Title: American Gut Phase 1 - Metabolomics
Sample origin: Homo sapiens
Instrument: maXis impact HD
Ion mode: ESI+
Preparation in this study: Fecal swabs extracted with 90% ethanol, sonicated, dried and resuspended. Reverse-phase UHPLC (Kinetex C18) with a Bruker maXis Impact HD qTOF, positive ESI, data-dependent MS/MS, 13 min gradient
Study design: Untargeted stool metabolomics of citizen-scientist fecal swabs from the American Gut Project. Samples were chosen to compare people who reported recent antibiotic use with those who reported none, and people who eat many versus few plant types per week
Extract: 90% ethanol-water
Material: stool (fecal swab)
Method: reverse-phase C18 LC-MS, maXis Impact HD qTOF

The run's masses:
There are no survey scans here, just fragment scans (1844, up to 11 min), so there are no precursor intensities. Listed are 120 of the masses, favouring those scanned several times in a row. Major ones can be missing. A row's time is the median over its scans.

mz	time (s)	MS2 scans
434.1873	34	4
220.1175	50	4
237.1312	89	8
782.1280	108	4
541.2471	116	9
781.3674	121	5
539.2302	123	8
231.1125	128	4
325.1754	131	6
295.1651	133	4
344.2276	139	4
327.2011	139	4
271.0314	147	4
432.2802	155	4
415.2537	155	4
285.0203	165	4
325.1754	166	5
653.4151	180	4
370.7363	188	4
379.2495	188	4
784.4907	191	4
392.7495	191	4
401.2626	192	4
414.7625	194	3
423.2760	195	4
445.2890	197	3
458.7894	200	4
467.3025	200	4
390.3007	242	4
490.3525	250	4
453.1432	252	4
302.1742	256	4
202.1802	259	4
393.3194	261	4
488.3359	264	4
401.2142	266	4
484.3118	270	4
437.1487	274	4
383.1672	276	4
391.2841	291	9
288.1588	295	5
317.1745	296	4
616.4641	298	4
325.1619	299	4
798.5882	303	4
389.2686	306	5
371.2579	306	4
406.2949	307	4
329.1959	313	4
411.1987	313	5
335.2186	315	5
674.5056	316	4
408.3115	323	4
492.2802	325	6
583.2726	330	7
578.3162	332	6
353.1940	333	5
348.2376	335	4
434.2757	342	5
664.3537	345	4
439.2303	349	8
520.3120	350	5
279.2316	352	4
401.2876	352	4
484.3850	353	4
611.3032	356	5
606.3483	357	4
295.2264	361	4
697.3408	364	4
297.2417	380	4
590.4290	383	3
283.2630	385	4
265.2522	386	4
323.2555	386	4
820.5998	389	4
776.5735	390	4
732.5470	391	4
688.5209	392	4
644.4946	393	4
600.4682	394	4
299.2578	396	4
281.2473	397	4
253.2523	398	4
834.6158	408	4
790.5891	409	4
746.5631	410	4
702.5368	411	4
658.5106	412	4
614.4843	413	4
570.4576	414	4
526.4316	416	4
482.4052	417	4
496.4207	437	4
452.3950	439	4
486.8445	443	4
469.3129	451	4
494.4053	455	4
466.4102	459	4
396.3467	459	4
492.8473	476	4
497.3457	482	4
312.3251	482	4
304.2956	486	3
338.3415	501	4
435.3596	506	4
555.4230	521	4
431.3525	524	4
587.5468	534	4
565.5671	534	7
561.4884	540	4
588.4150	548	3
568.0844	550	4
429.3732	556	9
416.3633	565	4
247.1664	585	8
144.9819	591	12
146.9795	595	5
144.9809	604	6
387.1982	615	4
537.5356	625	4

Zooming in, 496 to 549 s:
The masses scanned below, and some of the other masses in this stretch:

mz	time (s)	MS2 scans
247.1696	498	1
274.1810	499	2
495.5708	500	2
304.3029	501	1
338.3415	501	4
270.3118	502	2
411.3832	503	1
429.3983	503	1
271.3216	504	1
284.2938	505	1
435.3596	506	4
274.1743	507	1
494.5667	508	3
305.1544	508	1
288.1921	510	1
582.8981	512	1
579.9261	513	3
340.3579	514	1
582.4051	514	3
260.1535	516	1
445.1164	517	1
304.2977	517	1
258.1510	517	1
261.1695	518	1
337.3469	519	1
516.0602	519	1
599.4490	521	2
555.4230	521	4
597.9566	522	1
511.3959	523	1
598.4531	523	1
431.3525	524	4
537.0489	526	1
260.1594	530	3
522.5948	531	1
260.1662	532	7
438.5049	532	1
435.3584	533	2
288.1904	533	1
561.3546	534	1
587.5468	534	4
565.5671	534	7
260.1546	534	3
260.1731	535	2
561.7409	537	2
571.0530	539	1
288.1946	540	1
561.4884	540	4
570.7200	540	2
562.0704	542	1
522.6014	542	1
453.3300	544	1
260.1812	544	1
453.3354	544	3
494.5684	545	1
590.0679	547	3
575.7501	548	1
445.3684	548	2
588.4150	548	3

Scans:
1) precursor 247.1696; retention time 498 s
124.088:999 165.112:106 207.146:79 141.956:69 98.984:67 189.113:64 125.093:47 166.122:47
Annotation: Possibly a dimer of the ion at 124.088. Tentative formulas, best first: C16H23O2+, score 0.39.

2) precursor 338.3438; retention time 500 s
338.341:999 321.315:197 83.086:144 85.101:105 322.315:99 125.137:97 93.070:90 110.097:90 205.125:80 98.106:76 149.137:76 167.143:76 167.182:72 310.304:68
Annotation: By mass alone: 110.097 C7H12N+, 93.070 C7H9+, 85.101 C6H13+.

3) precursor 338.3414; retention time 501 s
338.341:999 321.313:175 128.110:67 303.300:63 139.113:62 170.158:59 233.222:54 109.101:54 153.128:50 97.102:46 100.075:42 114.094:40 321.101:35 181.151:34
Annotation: The ion is C22H44NO+.

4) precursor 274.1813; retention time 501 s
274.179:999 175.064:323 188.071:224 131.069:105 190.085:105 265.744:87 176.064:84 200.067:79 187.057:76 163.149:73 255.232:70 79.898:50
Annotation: Tentative composition C17H24NO2+. A better scan would help confirm this.

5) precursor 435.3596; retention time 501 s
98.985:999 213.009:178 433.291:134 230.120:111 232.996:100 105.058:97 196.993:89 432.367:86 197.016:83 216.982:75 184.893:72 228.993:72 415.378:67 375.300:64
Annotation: Tentatively Tris(2-ethylhexyl)phosphate, CCCCC(CC)COP(=O)(OCC(CC)CCCC)OCC(CC)CCCC or a related isomer (C24H51O4P, [M+H]+). Likely class: Organic phosphoric acids and derivatives.
Assigned peaks:
- 98.985 = H4O4P+
- 375.300 = C21H44O3P+ loss of C3H8O
Structure candidates for C24H51O4P [M+H]+, most likely first:
- Tris(2-ethylhexyl)phosphate, CCCCC(CC)COP(=O)(OCC(CC)CCCC)OCC(CC)CCCC: 39%
- didodecyl hydrogen phosphate, CCCCCCCCCCCCOP(=O)(O)OCCCCCCCCCCCC: 6%
- trioctyl phosphate, CCCCCCCCOP(=O)(OCCCCCCCC)OCCCCCCCC: 5%
- other: 50%

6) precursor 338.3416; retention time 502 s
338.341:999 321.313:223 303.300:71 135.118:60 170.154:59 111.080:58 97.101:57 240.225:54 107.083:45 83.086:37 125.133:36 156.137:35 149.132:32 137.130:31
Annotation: Likely the lipid FA 22:1 amide (C22H43NO, [M+H]+).
Assigned peaks:
- 83.086 = C6H11+
- 97.101 = C7H13+
- 111.080 = C7H11O+
- 125.133 = C9H17+
- 149.132 = C11H17+
- 156.137 = C9H18NO+
- 170.154 = C10H20NO+
- 321.313 = C22H41O+ loss of NH3
- 338.341 = precursor

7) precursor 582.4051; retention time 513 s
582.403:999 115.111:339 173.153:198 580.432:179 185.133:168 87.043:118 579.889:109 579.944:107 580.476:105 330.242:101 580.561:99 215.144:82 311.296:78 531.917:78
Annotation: By mass alone: 173.153 C10H21O2+.

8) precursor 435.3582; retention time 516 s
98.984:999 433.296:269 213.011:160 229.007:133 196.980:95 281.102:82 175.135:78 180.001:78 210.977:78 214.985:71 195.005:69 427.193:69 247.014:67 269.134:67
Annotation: [M+H]+ of C24H51O4P; best candidate, uncertain: Tris(2-ethylhexyl)phosphate, CCCCC(CC)COP(=O)(OCC(CC)CCCC)OCC(CC)CCCC.
Assigned peaks:
- 98.984 = H4O4P+
Structure candidates for C24H51O4P [M+H]+, most likely first:
- Tris(2-ethylhexyl)phosphate, CCCCC(CC)COP(=O)(OCC(CC)CCCC)OCC(CC)CCCC: 58%
- other: 42%

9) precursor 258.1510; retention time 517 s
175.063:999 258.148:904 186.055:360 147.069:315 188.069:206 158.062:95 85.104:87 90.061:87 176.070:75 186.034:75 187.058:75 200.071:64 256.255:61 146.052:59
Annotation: Likely calcium adduct ion: CaC13H25NNa+.

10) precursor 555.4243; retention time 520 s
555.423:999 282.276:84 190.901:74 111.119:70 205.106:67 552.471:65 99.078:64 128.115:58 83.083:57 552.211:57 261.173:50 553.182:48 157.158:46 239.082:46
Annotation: Tentative composition C30H60NaO7+. A better scan would help confirm this.

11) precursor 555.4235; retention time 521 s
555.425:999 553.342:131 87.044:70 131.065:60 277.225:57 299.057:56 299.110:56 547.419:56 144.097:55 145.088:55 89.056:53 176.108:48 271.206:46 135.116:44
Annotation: By mass alone: 135.116 C10H15+, 87.044 C4H7O2+.

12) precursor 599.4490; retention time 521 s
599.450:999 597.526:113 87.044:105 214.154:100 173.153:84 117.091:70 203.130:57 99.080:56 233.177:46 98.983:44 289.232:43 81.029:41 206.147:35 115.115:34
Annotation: Tentative composition C32H64NaO8+. This ion alone may not settle the call.

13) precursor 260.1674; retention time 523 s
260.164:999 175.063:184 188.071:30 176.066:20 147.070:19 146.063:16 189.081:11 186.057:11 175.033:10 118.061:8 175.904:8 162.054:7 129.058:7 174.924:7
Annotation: Likely calcium adduct ion: CaC15H26N+. A better scan would help confirm this.

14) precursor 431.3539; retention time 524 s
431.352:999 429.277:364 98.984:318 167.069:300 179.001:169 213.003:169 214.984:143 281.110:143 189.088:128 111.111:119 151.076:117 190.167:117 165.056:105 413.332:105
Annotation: Not annotated.

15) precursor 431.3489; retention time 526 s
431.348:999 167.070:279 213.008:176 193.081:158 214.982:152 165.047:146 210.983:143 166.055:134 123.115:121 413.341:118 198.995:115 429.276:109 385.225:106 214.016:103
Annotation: Unassigned.

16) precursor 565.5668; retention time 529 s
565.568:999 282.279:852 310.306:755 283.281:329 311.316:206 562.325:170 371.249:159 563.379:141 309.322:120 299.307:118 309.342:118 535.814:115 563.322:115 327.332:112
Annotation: Tentative composition C36H73N2O2+.

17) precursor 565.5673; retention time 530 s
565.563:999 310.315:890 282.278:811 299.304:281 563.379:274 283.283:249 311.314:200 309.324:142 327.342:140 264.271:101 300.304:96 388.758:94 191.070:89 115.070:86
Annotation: Tentative composition C36H73N2O2+.

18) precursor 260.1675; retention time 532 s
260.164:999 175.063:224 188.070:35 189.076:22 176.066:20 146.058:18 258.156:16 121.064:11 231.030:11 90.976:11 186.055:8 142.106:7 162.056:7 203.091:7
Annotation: Likely calcium adduct ion: CaC15H26N+. A better scan would help confirm this.

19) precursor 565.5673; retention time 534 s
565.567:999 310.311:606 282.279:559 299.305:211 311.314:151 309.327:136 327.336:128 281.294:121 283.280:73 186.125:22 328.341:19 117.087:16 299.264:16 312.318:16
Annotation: The ion is C36H73N2O2+. Likely class: Fatty Acyls.
Assigned peaks:
- 281.294 = C18H37N2+
- 282.279 = C18H36NO+
- 299.305 = C18H39N2O+
- 309.327 = C20H41N2+
- 327.336 = C20H43N2O+
- 565.567 = precursor

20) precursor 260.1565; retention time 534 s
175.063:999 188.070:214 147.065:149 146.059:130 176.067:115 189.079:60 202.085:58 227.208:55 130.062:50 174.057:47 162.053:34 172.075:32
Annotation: Likely calcium adduct ion: CaC14H24N2+.

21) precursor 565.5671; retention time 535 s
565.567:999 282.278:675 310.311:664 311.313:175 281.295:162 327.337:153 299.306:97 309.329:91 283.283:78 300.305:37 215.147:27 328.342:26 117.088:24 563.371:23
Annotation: [M+H]+ of C36H72N2O2; probably N-[2-(hexadecanoylamino)ethyl]octadecanamide, CCCCCCCCCCCCCCCCCC(=O)NCCNC(=O)CCCCCCCCCCCCCCC or a near isomer. Likely class: Fatty Acyls.
Assigned peaks:
- 281.295 = C18H37N2+
- 282.278 = C18H36NO+
- 299.306 = C18H39N2O+
- 310.311 = C20H40NO+
- 327.337 = C20H43N2O+
- 565.567 = precursor

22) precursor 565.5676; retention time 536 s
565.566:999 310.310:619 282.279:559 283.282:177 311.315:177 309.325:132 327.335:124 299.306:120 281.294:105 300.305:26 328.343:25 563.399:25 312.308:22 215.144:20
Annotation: [M+H]+ of C36H72N2O2; probably N-[2-(hexadecanoylamino)ethyl]octadecanamide, CCCCCCCCCCCCCCCCCC(=O)NCCNC(=O)CCCCCCCCCCCCCCC or a near isomer. Likely class: Fatty Acyls.
Assigned peaks:
- 281.294 = C18H37N2+
- 282.279 = C18H36NO+
- 299.306 = C18H39N2O+
- 309.325 = C20H41N2+
- 310.310 = C20H40NO+
- 565.566 = precursor

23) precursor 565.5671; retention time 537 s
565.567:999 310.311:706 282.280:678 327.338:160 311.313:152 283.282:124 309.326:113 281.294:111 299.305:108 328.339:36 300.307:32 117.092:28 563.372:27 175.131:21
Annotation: Tentative composition C36H73N2O2+. A better scan would help confirm this.

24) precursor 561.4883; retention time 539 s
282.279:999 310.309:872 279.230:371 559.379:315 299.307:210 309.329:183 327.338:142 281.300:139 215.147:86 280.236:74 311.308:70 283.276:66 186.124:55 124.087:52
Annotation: Tentative composition C36H65O4+. A better scan would help confirm this. Much of the strong signal is not assigned to this ion.

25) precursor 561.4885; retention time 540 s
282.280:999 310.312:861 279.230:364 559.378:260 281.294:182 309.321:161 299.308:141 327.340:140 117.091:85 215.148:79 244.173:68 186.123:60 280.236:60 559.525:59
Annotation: Tentative composition C36H65O4+. A better scan would help confirm this. Much of the strong signal is not assigned to this ion.

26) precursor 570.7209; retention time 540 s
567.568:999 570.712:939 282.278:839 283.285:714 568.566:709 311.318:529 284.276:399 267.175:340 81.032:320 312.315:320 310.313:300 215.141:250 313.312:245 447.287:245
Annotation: Unassigned.

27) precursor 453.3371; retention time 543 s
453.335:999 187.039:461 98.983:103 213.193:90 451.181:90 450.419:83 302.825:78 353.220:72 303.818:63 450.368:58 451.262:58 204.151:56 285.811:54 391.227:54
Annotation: Tentative composition C30H45O3+. A better scan would help confirm this.

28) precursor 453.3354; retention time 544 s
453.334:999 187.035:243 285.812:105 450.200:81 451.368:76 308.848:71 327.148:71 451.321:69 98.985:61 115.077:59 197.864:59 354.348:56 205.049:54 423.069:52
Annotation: The ion is C30H45O3+. A better scan would help confirm this.

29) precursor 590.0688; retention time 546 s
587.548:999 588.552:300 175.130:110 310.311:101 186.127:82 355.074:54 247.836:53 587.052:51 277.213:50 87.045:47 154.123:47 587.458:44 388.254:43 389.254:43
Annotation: Likely inorganic or metal-containing ion.

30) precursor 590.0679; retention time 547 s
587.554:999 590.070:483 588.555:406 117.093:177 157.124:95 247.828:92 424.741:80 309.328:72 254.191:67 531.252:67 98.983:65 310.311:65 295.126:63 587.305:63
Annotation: Likely inorganic or metal-containing ion.

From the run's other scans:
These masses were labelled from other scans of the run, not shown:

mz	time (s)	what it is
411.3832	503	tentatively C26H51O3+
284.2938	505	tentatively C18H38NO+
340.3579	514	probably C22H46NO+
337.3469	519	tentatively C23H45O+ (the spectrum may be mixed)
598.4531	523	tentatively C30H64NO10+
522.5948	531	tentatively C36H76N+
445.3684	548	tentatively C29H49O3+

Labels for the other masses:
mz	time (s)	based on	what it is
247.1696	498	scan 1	unknown
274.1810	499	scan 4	tentatively C17H24NO2+
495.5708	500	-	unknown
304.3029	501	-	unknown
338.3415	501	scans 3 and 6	likely FA 22:1 amide, C22H43NO [M+H]+, usually a lab contaminant
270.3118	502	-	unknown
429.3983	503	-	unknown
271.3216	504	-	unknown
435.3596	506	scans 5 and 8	tentatively Tris(2-ethylhexyl)phosphate or an isomer, C24H51O4P [M+H]+, usually a lab contaminant
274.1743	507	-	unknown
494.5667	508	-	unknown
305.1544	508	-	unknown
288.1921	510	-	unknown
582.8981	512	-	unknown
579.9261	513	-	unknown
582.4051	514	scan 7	unknown
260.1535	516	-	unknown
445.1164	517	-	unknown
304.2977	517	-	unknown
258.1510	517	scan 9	probably a calcium adduct ion
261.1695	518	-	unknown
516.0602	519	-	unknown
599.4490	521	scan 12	tentatively C32H64NaO8+
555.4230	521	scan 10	tentatively C30H60NaO7+
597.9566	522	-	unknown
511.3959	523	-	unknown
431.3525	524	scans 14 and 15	unknown
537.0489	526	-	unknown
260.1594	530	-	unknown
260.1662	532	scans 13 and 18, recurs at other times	probably a calcium adduct ion (perhaps background, or a peak's tail)
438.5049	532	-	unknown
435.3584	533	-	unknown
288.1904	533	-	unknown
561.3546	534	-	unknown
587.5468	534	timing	probably [M+Na]+ of the molecule that gives 565.5671 (likely N-[2-(hexadecanoylamino)ethyl]octadecanamide or an isomer), usually a lab contaminant
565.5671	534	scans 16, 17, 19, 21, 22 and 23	likely N-[2-(hexadecanoylamino)ethyl]octadecanamide or an isomer, C36H72N2O2 [M+H]+, usually a lab contaminant
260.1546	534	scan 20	probably a calcium adduct ion
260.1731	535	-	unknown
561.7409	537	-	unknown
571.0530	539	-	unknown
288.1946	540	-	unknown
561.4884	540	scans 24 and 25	tentatively C36H65O4+ (the spectrum may be mixed)
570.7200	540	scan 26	unknown
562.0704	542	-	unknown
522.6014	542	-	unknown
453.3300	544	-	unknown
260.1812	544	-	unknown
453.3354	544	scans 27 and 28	tentatively C30H45O3+
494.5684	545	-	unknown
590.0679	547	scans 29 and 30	probably an inorganic or metal-containing ion
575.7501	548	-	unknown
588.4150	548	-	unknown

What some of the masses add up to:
- At 534 s, 2 masses probably come from one molecule, likely N-[2-(hexadecanoylamino)ethyl]octadecanamide or an isomer (C36H72N2O2), usually a lab contaminant: 565.5671 [M+H]+ and 587.5468 [M+Na]+.